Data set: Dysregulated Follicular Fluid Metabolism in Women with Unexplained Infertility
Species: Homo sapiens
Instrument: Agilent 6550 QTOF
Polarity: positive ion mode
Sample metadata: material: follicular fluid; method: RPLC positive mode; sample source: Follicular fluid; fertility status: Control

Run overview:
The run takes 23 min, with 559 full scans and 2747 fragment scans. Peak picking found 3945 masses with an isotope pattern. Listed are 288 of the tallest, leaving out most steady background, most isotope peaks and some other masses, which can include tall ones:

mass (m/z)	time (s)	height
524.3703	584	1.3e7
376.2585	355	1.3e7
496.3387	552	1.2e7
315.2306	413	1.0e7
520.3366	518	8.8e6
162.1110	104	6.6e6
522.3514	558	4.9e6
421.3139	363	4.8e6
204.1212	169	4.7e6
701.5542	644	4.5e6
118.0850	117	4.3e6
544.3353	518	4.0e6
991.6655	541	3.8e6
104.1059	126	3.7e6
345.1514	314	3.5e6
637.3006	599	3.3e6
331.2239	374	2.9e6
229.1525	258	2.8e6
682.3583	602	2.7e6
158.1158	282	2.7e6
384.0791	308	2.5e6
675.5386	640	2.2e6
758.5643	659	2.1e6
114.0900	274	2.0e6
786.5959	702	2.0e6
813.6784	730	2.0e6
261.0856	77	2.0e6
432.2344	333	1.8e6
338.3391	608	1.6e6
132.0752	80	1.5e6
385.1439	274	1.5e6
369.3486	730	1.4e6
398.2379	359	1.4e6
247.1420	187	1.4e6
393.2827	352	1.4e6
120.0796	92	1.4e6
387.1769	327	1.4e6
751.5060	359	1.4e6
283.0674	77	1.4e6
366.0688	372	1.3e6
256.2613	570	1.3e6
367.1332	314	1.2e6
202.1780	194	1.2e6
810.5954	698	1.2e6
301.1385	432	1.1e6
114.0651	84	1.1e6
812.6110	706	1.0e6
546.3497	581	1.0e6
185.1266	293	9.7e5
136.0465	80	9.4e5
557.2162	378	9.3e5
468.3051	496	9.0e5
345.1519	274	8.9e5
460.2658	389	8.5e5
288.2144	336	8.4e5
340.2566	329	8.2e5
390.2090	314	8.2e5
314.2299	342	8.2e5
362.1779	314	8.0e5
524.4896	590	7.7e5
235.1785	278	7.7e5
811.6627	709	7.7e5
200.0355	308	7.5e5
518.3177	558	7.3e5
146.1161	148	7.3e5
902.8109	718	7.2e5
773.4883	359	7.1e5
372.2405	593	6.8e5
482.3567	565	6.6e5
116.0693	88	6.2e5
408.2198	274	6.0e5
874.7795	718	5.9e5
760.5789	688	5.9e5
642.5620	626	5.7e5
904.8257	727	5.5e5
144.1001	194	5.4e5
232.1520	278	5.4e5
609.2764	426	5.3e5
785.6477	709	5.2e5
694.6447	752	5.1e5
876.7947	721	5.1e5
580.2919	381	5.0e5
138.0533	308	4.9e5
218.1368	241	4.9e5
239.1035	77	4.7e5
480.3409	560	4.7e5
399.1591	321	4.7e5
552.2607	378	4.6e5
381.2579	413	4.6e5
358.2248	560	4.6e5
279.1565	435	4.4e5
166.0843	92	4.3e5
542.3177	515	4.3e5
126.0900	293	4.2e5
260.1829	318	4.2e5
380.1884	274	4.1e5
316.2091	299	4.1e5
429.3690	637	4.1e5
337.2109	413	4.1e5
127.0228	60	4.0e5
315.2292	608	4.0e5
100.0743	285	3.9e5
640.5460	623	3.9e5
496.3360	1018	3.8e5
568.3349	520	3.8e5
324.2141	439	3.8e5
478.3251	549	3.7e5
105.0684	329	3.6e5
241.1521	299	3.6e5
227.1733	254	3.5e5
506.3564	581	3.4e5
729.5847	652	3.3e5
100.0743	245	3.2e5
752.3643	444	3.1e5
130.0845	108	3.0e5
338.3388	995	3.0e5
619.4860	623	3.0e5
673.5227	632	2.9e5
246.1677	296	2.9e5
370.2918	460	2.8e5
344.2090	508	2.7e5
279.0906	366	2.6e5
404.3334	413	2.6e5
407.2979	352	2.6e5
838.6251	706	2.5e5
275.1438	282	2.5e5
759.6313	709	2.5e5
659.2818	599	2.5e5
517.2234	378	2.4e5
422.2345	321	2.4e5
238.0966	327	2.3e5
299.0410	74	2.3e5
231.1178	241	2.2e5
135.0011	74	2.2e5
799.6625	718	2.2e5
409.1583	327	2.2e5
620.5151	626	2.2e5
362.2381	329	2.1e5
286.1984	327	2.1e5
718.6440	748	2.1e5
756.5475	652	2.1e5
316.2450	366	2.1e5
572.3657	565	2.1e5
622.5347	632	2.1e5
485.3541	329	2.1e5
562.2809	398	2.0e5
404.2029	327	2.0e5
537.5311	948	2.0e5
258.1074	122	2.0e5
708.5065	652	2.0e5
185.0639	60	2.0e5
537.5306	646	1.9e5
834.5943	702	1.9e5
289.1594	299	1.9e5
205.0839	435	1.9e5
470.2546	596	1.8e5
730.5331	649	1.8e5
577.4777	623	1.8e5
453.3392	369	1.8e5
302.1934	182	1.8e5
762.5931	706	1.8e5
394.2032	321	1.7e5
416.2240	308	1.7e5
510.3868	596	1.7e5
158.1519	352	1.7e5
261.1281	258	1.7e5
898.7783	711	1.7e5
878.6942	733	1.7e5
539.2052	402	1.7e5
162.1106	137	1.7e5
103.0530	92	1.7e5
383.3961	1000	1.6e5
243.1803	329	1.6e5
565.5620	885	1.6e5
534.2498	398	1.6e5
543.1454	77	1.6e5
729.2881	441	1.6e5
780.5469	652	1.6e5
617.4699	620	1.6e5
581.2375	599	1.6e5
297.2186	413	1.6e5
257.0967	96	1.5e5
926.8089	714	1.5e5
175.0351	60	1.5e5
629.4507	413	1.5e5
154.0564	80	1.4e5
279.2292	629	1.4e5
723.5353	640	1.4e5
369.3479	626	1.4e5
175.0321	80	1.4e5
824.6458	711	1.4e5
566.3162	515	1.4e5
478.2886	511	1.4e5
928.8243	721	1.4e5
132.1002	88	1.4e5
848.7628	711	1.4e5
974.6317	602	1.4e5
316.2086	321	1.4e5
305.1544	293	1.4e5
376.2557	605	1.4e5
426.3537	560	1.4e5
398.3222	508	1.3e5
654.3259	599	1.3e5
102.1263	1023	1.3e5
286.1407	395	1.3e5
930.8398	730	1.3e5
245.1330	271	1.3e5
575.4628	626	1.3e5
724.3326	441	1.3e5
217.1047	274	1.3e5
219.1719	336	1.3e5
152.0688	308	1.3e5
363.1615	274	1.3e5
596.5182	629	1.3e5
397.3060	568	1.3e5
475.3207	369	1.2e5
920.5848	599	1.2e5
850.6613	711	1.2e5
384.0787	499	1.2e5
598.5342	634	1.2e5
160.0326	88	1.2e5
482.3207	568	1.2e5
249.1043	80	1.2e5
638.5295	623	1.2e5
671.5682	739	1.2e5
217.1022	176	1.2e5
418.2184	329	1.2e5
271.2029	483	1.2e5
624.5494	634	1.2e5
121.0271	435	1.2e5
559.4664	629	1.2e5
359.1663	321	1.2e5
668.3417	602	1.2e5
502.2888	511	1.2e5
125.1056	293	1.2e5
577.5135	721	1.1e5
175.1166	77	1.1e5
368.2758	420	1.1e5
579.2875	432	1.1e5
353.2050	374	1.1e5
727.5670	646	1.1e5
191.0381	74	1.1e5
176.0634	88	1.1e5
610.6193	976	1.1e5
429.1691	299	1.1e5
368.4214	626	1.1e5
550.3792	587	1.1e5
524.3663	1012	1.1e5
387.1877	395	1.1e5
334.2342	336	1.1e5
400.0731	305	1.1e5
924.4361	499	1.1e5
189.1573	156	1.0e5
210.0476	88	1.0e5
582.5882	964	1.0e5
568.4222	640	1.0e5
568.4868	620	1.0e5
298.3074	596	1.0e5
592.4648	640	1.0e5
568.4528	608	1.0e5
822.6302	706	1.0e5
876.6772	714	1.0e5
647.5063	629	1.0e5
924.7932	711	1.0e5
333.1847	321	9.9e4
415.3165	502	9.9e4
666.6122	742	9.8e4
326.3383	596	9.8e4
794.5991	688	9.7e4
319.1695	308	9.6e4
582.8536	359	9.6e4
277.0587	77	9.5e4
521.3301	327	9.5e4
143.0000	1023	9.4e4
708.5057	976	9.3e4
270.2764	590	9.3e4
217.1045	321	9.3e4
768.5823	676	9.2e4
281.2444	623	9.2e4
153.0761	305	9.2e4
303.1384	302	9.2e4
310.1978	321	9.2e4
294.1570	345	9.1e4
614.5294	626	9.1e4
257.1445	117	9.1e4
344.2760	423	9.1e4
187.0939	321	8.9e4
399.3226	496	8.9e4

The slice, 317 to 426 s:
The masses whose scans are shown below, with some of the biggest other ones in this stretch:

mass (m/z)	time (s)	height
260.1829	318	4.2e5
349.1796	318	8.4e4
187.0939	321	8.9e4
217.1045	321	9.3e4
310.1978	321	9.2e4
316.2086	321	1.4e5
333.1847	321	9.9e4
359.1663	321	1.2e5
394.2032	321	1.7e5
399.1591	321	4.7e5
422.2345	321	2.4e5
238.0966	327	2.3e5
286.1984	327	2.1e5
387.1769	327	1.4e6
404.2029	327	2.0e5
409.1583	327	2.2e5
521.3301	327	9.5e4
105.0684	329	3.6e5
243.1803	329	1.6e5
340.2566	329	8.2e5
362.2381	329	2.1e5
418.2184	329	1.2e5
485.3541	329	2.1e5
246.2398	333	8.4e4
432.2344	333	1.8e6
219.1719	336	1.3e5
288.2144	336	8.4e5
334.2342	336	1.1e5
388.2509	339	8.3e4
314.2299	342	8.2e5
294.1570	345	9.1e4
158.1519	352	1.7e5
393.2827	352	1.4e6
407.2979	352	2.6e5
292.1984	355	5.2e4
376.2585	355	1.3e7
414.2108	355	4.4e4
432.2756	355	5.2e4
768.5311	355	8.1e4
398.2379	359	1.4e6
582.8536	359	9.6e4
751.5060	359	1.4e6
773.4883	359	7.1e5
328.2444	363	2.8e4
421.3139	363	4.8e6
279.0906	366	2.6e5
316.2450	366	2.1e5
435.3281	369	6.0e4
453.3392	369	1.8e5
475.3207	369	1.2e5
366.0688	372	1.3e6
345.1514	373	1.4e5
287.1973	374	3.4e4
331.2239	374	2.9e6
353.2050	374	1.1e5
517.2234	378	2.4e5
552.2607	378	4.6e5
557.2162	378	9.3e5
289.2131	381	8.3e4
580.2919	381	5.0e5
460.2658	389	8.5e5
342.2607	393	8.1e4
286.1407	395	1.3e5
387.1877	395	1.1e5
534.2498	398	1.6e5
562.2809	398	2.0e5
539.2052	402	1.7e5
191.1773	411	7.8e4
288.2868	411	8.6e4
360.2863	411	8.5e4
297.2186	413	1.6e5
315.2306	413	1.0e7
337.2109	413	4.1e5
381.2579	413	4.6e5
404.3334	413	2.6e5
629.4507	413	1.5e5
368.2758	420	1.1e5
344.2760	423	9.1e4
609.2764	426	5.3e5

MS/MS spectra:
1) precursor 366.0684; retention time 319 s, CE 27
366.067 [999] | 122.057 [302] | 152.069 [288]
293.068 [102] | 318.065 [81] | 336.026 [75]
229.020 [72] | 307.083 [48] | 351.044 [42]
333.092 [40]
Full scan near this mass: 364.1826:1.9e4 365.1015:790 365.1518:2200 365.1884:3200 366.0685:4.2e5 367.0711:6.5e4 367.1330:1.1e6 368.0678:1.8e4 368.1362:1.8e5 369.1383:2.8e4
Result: The ion is C16H14F2N3O3S+.

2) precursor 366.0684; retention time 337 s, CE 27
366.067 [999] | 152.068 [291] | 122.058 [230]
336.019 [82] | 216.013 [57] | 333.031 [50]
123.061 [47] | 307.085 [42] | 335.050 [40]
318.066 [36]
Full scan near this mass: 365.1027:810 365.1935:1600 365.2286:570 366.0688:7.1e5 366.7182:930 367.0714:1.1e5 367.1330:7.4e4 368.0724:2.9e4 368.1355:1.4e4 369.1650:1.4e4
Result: The ion is C16H14F2N3O3S+. Likely class: Benzimidazoles.
Peak formulas, by exact mass:
- 122.058 C7H8NO+
- 152.068 C8H10NO2+
- 307.085 C15H13F2N2O3+ loss of CHNS
- 318.066 C15H10F2N3O3+ loss of CH4S
- 335.050 C15H11F2N3O2S+•
- 336.019 C14H8F2N3O3S+ loss of C2H6
- 366.067 C16H14F2N3O3S+ precursor

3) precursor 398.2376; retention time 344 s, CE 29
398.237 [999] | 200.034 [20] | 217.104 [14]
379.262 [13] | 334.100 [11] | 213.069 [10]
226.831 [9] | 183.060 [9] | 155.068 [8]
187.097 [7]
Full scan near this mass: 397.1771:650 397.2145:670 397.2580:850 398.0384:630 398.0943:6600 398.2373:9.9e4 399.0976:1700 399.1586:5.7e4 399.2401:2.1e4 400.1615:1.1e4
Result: The ion is C21H33N3NaO3+. This ion alone may not settle the call.

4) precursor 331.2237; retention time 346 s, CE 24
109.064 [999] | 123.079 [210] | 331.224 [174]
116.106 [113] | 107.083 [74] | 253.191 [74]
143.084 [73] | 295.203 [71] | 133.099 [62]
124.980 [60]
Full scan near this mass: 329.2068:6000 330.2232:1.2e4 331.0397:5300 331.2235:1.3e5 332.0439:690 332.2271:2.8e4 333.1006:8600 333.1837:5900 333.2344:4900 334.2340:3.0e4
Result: The ion is C21H31O3+. Likely class: Steroids and steroid derivatives.
Peak formulas, by exact mass:
- 109.064 C7H9O+
- 123.079 C8H11O+
- 133.099 C10H13+
- 143.084 C11H11+
- 253.191 C19H25+ loss of C2H6O3
- 295.203 C21H27O+ loss of 2 H2O
- 331.224 C21H31O3+ precursor

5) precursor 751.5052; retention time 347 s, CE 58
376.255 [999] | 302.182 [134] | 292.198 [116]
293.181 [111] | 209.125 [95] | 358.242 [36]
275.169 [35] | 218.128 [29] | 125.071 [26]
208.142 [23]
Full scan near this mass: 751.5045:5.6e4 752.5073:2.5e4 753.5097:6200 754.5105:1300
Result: Comes out with scan 3, and together they fit one molecule, C21H33N3O3, as [M+Na]+ there and [2M+H]+ here. So this ion is probably C42H67N6O6+.
Peak formulas, by exact mass:
- 209.125 C11H17N2O2+
- 292.198 C16H26N3O2+
- 293.181 C16H25N2O3+
- 302.182 C17H24N3O2+
- 376.255 C21H34N3O3+

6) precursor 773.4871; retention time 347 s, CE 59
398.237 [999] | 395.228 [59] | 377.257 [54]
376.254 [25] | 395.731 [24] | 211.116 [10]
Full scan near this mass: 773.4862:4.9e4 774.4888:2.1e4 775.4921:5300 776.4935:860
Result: Comes out with scan 3, and the two masses fit one molecule, C21H33N3O3, as [M+Na]+ there and [2M+Na]+ here. That would make the ion C42H66N6NaO6+.

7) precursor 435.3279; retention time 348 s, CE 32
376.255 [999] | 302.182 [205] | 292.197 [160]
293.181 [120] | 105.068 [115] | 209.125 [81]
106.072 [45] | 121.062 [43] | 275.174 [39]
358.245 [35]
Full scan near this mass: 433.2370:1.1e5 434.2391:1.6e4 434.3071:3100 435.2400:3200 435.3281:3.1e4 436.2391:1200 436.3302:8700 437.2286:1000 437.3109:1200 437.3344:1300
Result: Candidate ion formulas, none certain: C24H43N4O3+, score 0.14. Precursor loses C3H9N to 376.255. Fragments with one fitting formula: 105.068 C8H9+.

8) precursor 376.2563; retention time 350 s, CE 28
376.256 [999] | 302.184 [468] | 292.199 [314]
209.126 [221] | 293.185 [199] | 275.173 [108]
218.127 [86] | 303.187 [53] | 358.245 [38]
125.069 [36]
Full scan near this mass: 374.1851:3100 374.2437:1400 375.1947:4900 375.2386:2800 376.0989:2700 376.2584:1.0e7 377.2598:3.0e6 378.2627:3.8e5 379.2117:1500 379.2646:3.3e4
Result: Elutes with scan 3, and the two masses fit one molecule, C21H33N3O3, as [M+Na]+ there and [M+H]+ here. Tentatively CC(C)(C)C(=O)Nc1cc(NC(=O)C(C)(C)C)cc(NC(=O)C(C)(C)C)c1 (C21H33N3O3, [M+H]+). Likely class: Benzene and substituted derivatives.
Structure candidates for C21H33N3O3 [M+H]+, most likely first:
- CC(C)(C)C(=O)Nc1cc(NC(=O)C(C)(C)C)cc(NC(=O)C(C)(C)C)c1 (0.52)
- none of these (0.48)
Peak formulas, by exact mass:
- 125.069 C6H9N2O+
- 209.126 C11H17N2O2+
- 218.127 C12H16N3O+
- 275.173 C16H23N2O2+
- 292.199 C16H26N3O2+ loss of C5H8O
- 302.184 C17H24N3O2+ loss of C4H10O
- 358.245 C21H32N3O2+ loss of H2O
- 376.256 C21H34N3O3+ precursor

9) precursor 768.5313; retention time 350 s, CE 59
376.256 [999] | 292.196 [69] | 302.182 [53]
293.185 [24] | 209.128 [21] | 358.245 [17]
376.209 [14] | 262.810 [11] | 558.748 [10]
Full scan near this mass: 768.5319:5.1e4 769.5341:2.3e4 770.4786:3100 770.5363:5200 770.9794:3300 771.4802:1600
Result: Comes out with scan 8, and together they fit one molecule, C21H33N3O3, as [M+H]+ there and [2M+NH4]+ here. Tentatively CC(C)(C)C(=O)Nc1cc(NC(=O)C(C)(C)C)cc(NC(=O)C(C)(C)C)c1 (C21H33N3O3, [2M+NH4]+). Likely class: Benzene and substituted derivatives. This ion alone may not settle the call.
Peak formulas, by exact mass:
- 376.256 C21H34N3O3+

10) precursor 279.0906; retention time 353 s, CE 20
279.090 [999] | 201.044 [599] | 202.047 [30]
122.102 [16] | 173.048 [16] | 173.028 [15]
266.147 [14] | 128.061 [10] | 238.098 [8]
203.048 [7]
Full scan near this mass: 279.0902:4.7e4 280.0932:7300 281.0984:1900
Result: Likely formula C18H15OP ([M+H]+, ion C18H16OP+). Likely class: Benzene and substituted derivatives.
Peak formulas, by exact mass:
- 201.044 C12H10OP+ loss of C6H6
- 279.090 C18H16OP+ precursor

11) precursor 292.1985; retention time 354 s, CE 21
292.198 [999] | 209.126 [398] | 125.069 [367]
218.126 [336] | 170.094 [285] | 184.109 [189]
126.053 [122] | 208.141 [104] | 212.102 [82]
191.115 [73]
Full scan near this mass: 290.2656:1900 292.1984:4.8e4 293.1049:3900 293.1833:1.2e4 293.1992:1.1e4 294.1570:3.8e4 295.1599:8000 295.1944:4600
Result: Elutes with scan 8, whose fragments include this mass, so it may be a piece formed before the scan. Without that clue: The ion is C16H26N3O2+. Possibly formed in the source.
Peak formulas, by exact mass:
- 125.069 C6H9N2O+
- 126.053 C6H8NO2+
- 184.109 C13H14N+
- 191.115 C11H15N2O+
- 208.141 C11H18N3O+ loss of C5H8O
- 209.126 C11H17N2O2+ loss of C5H9N
- 218.126 C12H16N3O+ loss of C4H10O
- 292.198 C16H26N3O2+ precursor

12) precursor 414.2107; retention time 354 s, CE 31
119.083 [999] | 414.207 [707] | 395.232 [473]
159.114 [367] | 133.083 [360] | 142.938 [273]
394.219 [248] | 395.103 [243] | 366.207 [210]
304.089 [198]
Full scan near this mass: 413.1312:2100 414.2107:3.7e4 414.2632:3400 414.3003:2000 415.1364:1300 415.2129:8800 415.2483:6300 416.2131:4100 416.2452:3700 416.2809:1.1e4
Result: Elutes with scan 3, and together they fit one molecule, C21H33N3O3, as [M+Na]+ there and [M+K]+ here. Going by this scan only: Precursor loses CH4S to 366.207. Fragments with one fitting formula: 159.114 C12H15+, 119.083 C9H11+.

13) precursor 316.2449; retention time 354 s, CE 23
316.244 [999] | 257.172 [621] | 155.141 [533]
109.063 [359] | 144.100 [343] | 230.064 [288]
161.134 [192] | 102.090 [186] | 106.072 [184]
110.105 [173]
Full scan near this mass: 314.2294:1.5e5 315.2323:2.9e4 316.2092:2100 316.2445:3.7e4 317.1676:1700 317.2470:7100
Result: Tentative composition C17H34NO4+.

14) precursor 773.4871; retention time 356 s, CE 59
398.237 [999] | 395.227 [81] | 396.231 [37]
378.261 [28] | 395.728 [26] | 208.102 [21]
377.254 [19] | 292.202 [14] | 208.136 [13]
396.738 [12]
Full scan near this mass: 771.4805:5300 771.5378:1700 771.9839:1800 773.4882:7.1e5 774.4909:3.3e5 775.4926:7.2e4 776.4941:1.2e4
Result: Elutes with scan 8, and together they fit one molecule, C21H33N3O3, as [M+H]+ there and [2M+Na]+ here. So this ion is probably C42H66N6NaO6+.

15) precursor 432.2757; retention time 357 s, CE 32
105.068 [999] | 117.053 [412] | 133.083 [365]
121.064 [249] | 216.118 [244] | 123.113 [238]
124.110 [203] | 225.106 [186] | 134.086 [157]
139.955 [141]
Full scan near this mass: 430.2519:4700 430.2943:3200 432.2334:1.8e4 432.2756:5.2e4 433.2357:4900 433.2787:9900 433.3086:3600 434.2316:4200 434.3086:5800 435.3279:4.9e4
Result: Tentative composition C18H42NO10+. This spectrum alone may not be enough to confirm it.
Peak formulas, by exact mass:
- 105.068 C8H9+
- 117.053 C5H9O3+
- 121.064 C8H9O+

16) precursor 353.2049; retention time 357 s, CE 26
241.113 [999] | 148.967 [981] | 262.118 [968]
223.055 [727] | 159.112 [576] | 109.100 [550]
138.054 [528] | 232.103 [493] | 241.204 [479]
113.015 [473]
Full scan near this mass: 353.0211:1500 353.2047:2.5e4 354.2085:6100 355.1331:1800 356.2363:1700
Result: The ion is C21H30NaO3+. This ion alone may not settle the call. Much of the strong signal is not assigned to this ion.

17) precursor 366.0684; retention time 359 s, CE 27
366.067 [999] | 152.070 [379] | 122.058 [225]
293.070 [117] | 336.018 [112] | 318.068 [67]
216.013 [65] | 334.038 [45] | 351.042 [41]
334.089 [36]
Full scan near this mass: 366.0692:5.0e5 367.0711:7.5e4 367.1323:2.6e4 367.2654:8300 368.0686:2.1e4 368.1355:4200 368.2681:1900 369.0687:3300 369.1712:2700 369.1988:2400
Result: The ion is C16H14F2N3O3S+.

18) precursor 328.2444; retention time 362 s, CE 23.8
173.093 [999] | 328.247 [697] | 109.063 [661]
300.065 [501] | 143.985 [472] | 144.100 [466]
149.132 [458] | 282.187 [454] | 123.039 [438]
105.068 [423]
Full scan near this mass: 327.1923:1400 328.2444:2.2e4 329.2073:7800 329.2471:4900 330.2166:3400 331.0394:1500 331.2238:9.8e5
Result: No annotation.

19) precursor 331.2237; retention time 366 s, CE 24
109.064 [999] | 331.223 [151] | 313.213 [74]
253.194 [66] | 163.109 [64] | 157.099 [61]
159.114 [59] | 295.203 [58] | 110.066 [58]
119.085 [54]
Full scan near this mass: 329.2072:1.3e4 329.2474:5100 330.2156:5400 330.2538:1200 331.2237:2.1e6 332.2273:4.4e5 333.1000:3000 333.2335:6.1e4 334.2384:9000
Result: Level 3: C21H30O3 | [M+H]+ | hydroxyprogesterone or isomer | CC(=O)C1(O)CCC2C3CCC4=CC(=O)CCC4(C)C3CCC21C The spectrum does not separate it from 17alpha-hydroxyprogesterone (CC(=O)C1(O)CCC2C3CC=C4CC(=O)CCC4(C)C3CCC21C). Compound class: Lipids and lipid-like molecules > Steroids and steroid derivatives.
Peak formulas, by exact mass:
- 109.064 C7H9O+
- 119.085 C9H11+
- 157.099 C12H13+
- 163.109 C11H15O+
- 295.203 C21H27O+ loss of 2 H2O
- 313.213 C21H29O2+ loss of H2O
- 331.223 C21H31O3+ precursor

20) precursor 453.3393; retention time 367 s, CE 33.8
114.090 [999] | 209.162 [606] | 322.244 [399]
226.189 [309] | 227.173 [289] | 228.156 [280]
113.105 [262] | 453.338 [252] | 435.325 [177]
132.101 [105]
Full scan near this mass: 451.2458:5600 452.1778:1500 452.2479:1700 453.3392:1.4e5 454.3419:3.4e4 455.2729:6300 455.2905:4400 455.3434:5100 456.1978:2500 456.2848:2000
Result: The ion is C24H45N4O4+. Likely class: Lactams.
Peak formulas, by exact mass:
- 114.090 C6H12NO+
- 132.101 C6H14NO2+
- 209.162 C12H21N2O+
- 226.189 C12H24N3O+
- 227.173 C12H23N2O2+
- 228.156 C12H22NO3+
- 322.244 C18H32N3O2+
- 435.325 C24H43N4O3+ loss of H2O
- 453.338 C24H45N4O4+ precursor

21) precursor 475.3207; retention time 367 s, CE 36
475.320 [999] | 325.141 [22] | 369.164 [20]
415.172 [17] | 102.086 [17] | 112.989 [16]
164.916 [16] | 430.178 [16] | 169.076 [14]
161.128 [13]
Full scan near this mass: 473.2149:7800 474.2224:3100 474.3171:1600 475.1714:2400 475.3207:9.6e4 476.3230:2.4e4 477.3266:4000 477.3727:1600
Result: The ion is C24H44N4NaO4+. This ion alone may not settle the call.

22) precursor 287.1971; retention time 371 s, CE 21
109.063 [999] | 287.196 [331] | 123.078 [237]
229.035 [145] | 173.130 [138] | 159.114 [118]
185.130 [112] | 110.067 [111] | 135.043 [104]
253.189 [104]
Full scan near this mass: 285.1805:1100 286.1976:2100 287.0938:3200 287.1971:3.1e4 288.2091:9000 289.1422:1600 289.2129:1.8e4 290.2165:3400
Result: The ion is C19H27O2+. Likely class: Steroids and steroid derivatives.
Structure candidates, most likely first:
- 11beta,17beta-dihydroxyandrost-4-ene-3-one, CC12CCC(=O)C=C1CCC1C2C(O)CC2(C)C(O)CCC12 as [M+H-H2O]+ (0.10)
- 4-Androstene-3,17-dione, CC12CCC3C(CCC4=CC(=O)CCC43C)C1CCC2=O as [M+H]+ (0.07)
- 15-Hydroxytestosterone, CC12CCC(=O)C=C1CCC1C2CCC2(C)C(O)CC(O)C12 as [M+H-H2O]+ (0.07)
- none of these (0.76)
Peak formulas, by exact mass:
- 109.063 C7H9O+
- 135.043 C8H7O2+
- 159.114 C12H15+
- 173.130 C13H17+
- 185.130 C14H17+
- 287.196 C19H27O2+ precursor

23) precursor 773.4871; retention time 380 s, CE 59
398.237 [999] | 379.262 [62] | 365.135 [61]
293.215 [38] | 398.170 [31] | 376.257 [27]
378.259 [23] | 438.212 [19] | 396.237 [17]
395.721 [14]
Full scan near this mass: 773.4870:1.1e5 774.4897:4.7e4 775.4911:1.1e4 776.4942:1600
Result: This mass peaks at the same time as that of scan 8, and the two masses fit one molecule, C21H33N3O3, as [M+H]+ there and [2M+Na]+ here. Tentatively CC(C)(C)C(=O)Nc1cc(NC(=O)C(C)(C)C)cc(NC(=O)C(C)(C)C)c1 (C21H33N3O3, [2M+Na]+). Likely class: Benzene and substituted derivatives. This ion alone may not settle the call.

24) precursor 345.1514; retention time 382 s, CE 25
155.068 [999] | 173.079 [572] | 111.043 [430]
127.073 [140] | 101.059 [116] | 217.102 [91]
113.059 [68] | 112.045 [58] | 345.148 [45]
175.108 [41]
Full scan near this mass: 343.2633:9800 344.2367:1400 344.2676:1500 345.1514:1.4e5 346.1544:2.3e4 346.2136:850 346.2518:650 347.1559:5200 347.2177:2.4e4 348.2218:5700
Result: Tentative composition C16H25O8+.
Peak formulas, by exact mass:
- 101.059 C5H9O2+
- 111.043 C6H7O2+
- 113.059 C6H9O2+
- 127.073 C7H11O2+
- 155.068 C8H11O3+
- 173.079 C8H13O4+
- 345.148 C16H25O8+ precursor

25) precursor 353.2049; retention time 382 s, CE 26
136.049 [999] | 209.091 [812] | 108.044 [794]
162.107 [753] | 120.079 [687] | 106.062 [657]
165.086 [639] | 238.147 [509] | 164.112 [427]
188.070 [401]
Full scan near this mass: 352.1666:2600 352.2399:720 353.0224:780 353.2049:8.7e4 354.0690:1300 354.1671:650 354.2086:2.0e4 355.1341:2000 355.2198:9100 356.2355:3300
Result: This mass peaks at the same time as that of scan 19, and the two masses fit one molecule, C21H30O3, as [M+H]+ there and [M+Na]+ here. The ion is then C21H30NaO3+.

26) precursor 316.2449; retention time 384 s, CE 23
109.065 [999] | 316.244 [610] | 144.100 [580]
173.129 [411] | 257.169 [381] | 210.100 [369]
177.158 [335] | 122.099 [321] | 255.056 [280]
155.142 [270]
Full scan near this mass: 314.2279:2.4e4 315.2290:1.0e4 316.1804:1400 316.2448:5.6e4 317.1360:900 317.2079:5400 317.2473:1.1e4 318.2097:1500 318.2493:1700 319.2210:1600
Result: The ion is C17H34NO4+. A better scan would help confirm this. Much of the strong signal is not assigned to this ion.

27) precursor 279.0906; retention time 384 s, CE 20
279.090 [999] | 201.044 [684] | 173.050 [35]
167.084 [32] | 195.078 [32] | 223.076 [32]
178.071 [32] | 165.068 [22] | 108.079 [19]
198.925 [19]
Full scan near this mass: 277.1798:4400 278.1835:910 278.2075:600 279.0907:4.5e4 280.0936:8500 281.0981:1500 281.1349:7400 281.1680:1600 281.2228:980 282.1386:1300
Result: Tentatively Triphenylphosphine oxide, O=P(c1ccccc1)(c1ccccc1)c1ccccc1 (C18H15OP, [M+H]+). Likely class: Benzene and substituted derivatives.
Structure candidates for C18H15OP [M+H]+, most likely first:
- Triphenylphosphine oxide, O=P(c1ccccc1)(c1ccccc1)c1ccccc1 (0.61)
- 2-diphenylphosphanylphenol, Oc1ccccc1P(c1ccccc1)c1ccccc1 (0.04)
- none of these (0.35)
Peak formulas, by exact mass:
- 201.044 C12H10OP+ loss of C6H6
- 279.090 C18H16OP+ precursor

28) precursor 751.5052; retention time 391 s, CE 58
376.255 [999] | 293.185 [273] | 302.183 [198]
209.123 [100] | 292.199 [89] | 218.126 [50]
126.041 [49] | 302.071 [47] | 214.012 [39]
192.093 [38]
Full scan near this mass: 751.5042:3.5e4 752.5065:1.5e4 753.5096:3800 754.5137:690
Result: This mass peaks at the same time as that of scan 8, and the two masses fit one molecule, C21H33N3O3, as [M+H]+ there and [2M+H]+ here. So this ion is probably C42H67N6O6+.
Peak formulas, by exact mass:
- 209.123 C6H17N4O4+
- 218.126 C12H16N3O+
- 292.199 C16H26N3O2+
- 293.185 C19H23N3+•
- 302.183 C17H24N3O2+
- 376.255 C21H34N3O3+

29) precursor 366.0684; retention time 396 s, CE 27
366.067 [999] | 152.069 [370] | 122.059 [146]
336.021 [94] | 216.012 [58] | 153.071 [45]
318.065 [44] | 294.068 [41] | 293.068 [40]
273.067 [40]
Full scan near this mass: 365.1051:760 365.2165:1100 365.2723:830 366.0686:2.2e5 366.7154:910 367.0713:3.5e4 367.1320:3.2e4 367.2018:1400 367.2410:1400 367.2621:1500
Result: The ion is C16H14F2N3O3S+. Likely class: Benzimidazoles.
Peak formulas, by exact mass:
- 122.059 C7H8NO+
- 152.069 C8H10NO2+
- 216.012 C11H5FN2S+•
- 293.068 C14H11F2N2O3+ loss of C2H3NS
- 318.065 C15H10F2N3O3+ loss of CH4S
- 336.021 C14H8F2N3O3S+ loss of C2H6
- 366.067 C16H14F2N3O3S+ precursor

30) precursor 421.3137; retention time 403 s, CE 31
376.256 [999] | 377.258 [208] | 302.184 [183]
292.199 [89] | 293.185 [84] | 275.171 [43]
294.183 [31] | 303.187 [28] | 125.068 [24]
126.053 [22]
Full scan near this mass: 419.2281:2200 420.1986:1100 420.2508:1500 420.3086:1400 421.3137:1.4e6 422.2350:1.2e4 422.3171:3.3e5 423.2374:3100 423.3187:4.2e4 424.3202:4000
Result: Candidate ion formulas, none certain: C23H41N4O3+, score 0.33. Precursor loses C2H7N to 376.256.

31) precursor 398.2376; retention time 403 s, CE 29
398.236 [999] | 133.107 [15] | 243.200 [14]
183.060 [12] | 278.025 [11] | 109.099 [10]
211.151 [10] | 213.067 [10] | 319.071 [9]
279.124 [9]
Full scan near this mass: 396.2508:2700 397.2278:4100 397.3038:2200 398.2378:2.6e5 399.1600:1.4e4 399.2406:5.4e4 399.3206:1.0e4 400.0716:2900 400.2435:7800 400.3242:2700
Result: This mass peaks at the same time as that of scan 8, and the two masses fit one molecule, C21H33N3O3, as [M+H]+ there and [M+Na]+ here. So this ion is probably C21H33N3NaO3+.

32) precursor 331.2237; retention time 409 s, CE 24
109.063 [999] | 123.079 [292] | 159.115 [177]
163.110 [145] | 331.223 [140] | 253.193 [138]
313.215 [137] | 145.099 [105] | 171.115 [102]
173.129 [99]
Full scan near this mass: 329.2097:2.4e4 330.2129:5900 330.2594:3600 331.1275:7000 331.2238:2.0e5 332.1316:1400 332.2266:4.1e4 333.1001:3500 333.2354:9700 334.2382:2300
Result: Tentatively hydroxyprogesterone, CC(=O)C1(O)CCC2C3CCC4=CC(=O)CCC4(C)C3CCC21C (C21H30O3, [M+H]+). Likely class: Steroids and steroid derivatives.
Structure candidates for C21H30O3 [M+H]+, most likely first:
- hydroxyprogesterone, CC(=O)C1(O)CCC2C3CCC4=CC(=O)CCC4(C)C3CCC21C (0.54)
- 16alpha-hydroxyprogesterone, CC(=O)C1C(O)CC2C3CCC4=CC(=O)CCC4(C)C3CCC21C (0.11)
- CC(=O)C1CCC2(O)C3CCC4=CC(=O)CCC4(C)C3CCC12C (0.05)
- CC(=O)C1(O)CC(C)C2C3CCC4=CC(=O)CCC4C3CCC21C (0.05)
- 15beta-Hydroxyprogesterone, CC(=O)C1CC(O)C2C3CCC4=CC(=O)CCC4(C)C3CCC12C (0.03)
- none of these (0.22)
Peak formulas, by exact mass:
- 109.063 C7H9O+
- 123.079 C8H11O+
- 145.099 C11H13+
- 159.115 C12H15+
- 163.110 C11H15O+
- 171.115 C13H15+
- 253.193 C19H25+ loss of C2H6O3
- 331.223 C21H31O3+ precursor

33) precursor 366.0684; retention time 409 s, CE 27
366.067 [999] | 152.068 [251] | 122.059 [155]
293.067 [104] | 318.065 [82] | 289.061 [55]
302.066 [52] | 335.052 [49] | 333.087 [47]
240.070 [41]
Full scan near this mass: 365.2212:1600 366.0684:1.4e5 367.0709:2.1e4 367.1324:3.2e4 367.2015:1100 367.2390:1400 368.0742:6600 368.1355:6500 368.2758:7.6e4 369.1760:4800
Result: Tentatively Pantoprazole, COc1ccnc(CS(=O)c2nc3cc(OC(F)F)ccc3[nH]2)c1OC (C16H15F2N3O4S, [M+H-H2O]+). Likely class: Benzimidazoles.
Structure candidates for C16H15F2N3O4S [M+H-H2O]+, most likely first:
- Pantoprazole, COc1ccnc(CS(=O)c2nc3cc(OC(F)F)ccc3[nH]2)c1OC (0.61)
- none of these (0.39)
Peak formulas, by exact mass:
- 152.068 C8H10NO2+
- 289.061 C14H13N2O3S+ loss of C2HF2N
- 318.065 C15H10F2N3O3+ loss of CH4S
- 333.087 C16H13F2N3O3+•
- 366.067 C16H14F2N3O3S+ precursor

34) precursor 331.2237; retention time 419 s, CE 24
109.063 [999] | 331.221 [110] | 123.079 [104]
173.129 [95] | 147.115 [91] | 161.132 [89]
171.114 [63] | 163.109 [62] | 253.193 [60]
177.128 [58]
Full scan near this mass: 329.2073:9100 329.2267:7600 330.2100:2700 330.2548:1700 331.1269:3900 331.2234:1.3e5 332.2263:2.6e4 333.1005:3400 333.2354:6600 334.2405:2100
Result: Tentatively hydroxyprogesterone, CC(=O)C1(O)CCC2C3CCC4=CC(=O)CCC4(C)C3CCC21C (C21H30O3, [M+H]+). Likely class: Steroids and steroid derivatives.
Structure candidates for C21H30O3 [M+H]+, most likely first:
- hydroxyprogesterone, CC(=O)C1(O)CCC2C3CCC4=CC(=O)CCC4(C)C3CCC21C (0.54)
- 16alpha-hydroxyprogesterone, CC(=O)C1C(O)CC2C3CCC4=CC(=O)CCC4(C)C3CCC21C (0.11)
- CC(=O)C1CCC2(O)C3CCC4=CC(=O)CCC4(C)C3CCC12C (0.05)
- CC(=O)C1(O)CC(C)C2C3CCC4=CC(=O)CCC4C3CCC21C (0.05)
- 15beta-Hydroxyprogesterone, CC(=O)C1CC(O)C2C3CCC4=CC(=O)CCC4(C)C3CCC12C (0.03)
- none of these (0.22)
Peak formulas, by exact mass:
- 109.063 C7H9O+
- 123.079 C8H11O+
- 147.115 C11H15+
- 161.132 C12H17+
- 163.109 C11H15O+
- 253.193 C19H25+ loss of C2H6O3
- 331.221 C21H31O3+ precursor

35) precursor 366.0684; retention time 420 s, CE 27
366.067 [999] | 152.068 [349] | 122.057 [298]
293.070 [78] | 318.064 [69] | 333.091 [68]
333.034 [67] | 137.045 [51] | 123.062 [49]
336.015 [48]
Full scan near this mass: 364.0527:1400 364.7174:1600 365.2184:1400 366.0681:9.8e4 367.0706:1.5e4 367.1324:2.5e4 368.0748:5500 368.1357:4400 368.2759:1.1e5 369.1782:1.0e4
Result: The ion is C16H14F2N3O3S+. Likely class: Benzimidazoles.
Peak formulas, by exact mass:
- 137.045 C7H7NO2+•
- 152.068 C8H10NO2+
- 318.064 C15H10F2N3O3+ loss of CH4S
- 333.034 C15H9F2N3O2S+•
- 366.067 C16H14F2N3O3S+ precursor

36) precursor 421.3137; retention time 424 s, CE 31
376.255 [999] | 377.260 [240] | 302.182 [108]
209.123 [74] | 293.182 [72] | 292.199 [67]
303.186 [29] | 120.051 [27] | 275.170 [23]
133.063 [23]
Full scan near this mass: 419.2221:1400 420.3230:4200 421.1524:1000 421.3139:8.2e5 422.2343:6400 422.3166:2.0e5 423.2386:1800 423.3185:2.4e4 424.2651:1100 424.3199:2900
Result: Candidate ion formulas, none certain: C23H41N4O3+, score 0.13. Precursor loses C2H7N to 376.255.

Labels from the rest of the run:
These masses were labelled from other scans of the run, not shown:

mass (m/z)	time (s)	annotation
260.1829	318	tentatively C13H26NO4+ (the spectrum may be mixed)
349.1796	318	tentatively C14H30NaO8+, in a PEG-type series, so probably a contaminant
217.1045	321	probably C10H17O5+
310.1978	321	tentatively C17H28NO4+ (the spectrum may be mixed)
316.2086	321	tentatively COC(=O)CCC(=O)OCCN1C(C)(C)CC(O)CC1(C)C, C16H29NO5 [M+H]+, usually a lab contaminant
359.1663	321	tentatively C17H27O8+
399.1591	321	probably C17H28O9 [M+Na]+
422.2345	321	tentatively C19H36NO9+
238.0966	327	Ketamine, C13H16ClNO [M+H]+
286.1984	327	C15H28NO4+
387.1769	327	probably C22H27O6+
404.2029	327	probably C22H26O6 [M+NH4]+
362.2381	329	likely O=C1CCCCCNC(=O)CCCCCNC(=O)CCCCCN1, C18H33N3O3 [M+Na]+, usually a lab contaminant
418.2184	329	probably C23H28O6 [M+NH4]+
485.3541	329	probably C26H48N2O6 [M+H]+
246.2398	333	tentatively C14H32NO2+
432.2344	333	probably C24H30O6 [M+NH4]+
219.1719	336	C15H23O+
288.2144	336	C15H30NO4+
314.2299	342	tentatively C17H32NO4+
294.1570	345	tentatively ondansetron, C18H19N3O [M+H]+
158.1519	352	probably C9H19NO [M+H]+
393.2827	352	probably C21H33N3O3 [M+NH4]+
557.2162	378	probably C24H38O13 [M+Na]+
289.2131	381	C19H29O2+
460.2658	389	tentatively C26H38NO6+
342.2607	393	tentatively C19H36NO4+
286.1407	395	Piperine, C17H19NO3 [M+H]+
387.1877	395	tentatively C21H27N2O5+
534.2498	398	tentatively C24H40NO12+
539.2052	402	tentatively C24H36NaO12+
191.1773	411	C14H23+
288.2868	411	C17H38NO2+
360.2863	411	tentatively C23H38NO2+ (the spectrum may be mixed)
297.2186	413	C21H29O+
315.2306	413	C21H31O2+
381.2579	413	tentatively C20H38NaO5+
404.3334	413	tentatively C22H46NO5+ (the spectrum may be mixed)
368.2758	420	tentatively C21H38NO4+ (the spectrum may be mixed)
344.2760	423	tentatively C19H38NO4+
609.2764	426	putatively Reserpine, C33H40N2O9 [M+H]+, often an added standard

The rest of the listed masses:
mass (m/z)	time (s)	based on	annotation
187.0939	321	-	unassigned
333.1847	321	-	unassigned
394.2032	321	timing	probably [M+NH4]+ of the molecule that gives 399.1591 (C17H28O9)
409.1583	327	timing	probably [M+Na]+ of the molecule that gives 404.2029 (C22H26O6)
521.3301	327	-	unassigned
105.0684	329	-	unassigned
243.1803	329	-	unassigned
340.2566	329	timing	probably [M+H]+ of the molecule that gives 362.2381 (likely O=C1CCCCCNC(=O)CCCCCNC(=O)CCCCCN1), usually a lab contaminant
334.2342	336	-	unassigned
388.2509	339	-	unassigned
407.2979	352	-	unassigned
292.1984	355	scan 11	probably C16H26N3O2+
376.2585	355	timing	probably [M+H]+ of the molecule that gives 773.4883 (C21H33N3O3), usually a lab contaminant
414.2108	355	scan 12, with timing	probably [M+K]+ of the molecule that gives 773.4883 (C21H33N3O3), usually a lab contaminant
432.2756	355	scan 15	tentatively C18H42NO10+
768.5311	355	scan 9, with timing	probably [2M+NH4]+ of the molecule that gives 773.4883 (C21H33N3O3), usually a lab contaminant
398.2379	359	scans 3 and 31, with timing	probably [M+Na]+ of the molecule that gives 773.4883 (C21H33N3O3), usually a lab contaminant
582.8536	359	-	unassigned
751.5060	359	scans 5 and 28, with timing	probably [2M+H]+ of the molecule that gives 773.4883 (C21H33N3O3), usually a lab contaminant
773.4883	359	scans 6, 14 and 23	tentatively CC(C)(C)C(=O)Nc1cc(NC(=O)C(C)(C)C)cc(NC(=O)C(C)(C)C)c1, C21H33N3O3 [2M+Na]+, usually a lab contaminant
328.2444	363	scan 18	unassigned
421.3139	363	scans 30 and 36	unassigned
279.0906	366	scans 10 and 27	tentatively Triphenylphosphine oxide, C18H15OP [M+H]+, usually a lab contaminant
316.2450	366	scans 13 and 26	tentatively C17H34NO4+
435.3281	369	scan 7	unassigned
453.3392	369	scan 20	C24H45N4O4+
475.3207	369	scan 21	probably C24H44N4NaO4+
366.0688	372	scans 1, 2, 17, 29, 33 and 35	tentatively Pantoprazole, C16H15F2N3O4S [M+H-H2O]+
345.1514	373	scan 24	tentatively C16H25O8+
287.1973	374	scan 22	C19H27O2+
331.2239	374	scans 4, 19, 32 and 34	tentatively hydroxyprogesterone or an isomer, C21H30O3 [M+H]+
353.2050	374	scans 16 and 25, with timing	probably [M+Na]+ of the molecule that gives 331.2239 (tentatively hydroxyprogesterone or an isomer)
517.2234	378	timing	probably [M+H-H2O]+ of the molecule that gives 557.2162 (C24H38O13)
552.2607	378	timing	probably [M+NH4]+ of the molecule that gives 557.2162 (C24H38O13)
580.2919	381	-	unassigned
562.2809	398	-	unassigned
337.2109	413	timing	probably [M+Na]+ of the molecule that gives 315.2306 (C21H30O2)
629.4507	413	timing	probably [2M+H]+ of the molecule that gives 315.2306 (C21H30O2)

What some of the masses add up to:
- At 321 s, 2 masses probably come from one molecule, C17H28O9: 399.1591 [M+Na]+ and 394.2032 [M+NH4]+.
- At 327 s, 2 masses probably come from one molecule, C22H26O6: 404.2029 [M+NH4]+ and 409.1583 [M+Na]+.
- At 329 s, 2 masses probably come from one molecule, likely O=C1CCCCCNC(=O)CCCCCNC(=O)CCCCCN1 (C18H33N3O3), usually a lab contaminant: 362.2381 [M+Na]+ and 340.2566 [M+H]+.
- At 359 s, 6 masses probably come from one molecule, tentatively CC(C)(C)C(=O)Nc1cc(NC(=O)C(C)(C)C)cc(NC(=O)C(C)(C)C)c1 (C21H33N3O3), usually a lab contaminant: 773.4883 [2M+Na]+, 376.2585 [M+H]+, 398.2379 [M+Na]+, 414.2108 [M+K]+, 751.5060 [2M+H]+ and 768.5311 [2M+NH4]+.
- At 374 s, 2 masses probably come from one molecule, tentatively hydroxyprogesterone or an isomer (C21H30O3): 331.2239 [M+H]+ and 353.2050 [M+Na]+.
- At 378 s, 3 masses probably come from one molecule, C24H38O13: 557.2162 [M+Na]+, 552.2607 [M+NH4]+ and 517.2234 [M+H-H2O]+.
- At 413 s, 3 masses probably come from one molecule, C21H30O2: 315.2306 [M+H]+, 337.2109 [M+Na]+ and 629.4507 [2M+H]+.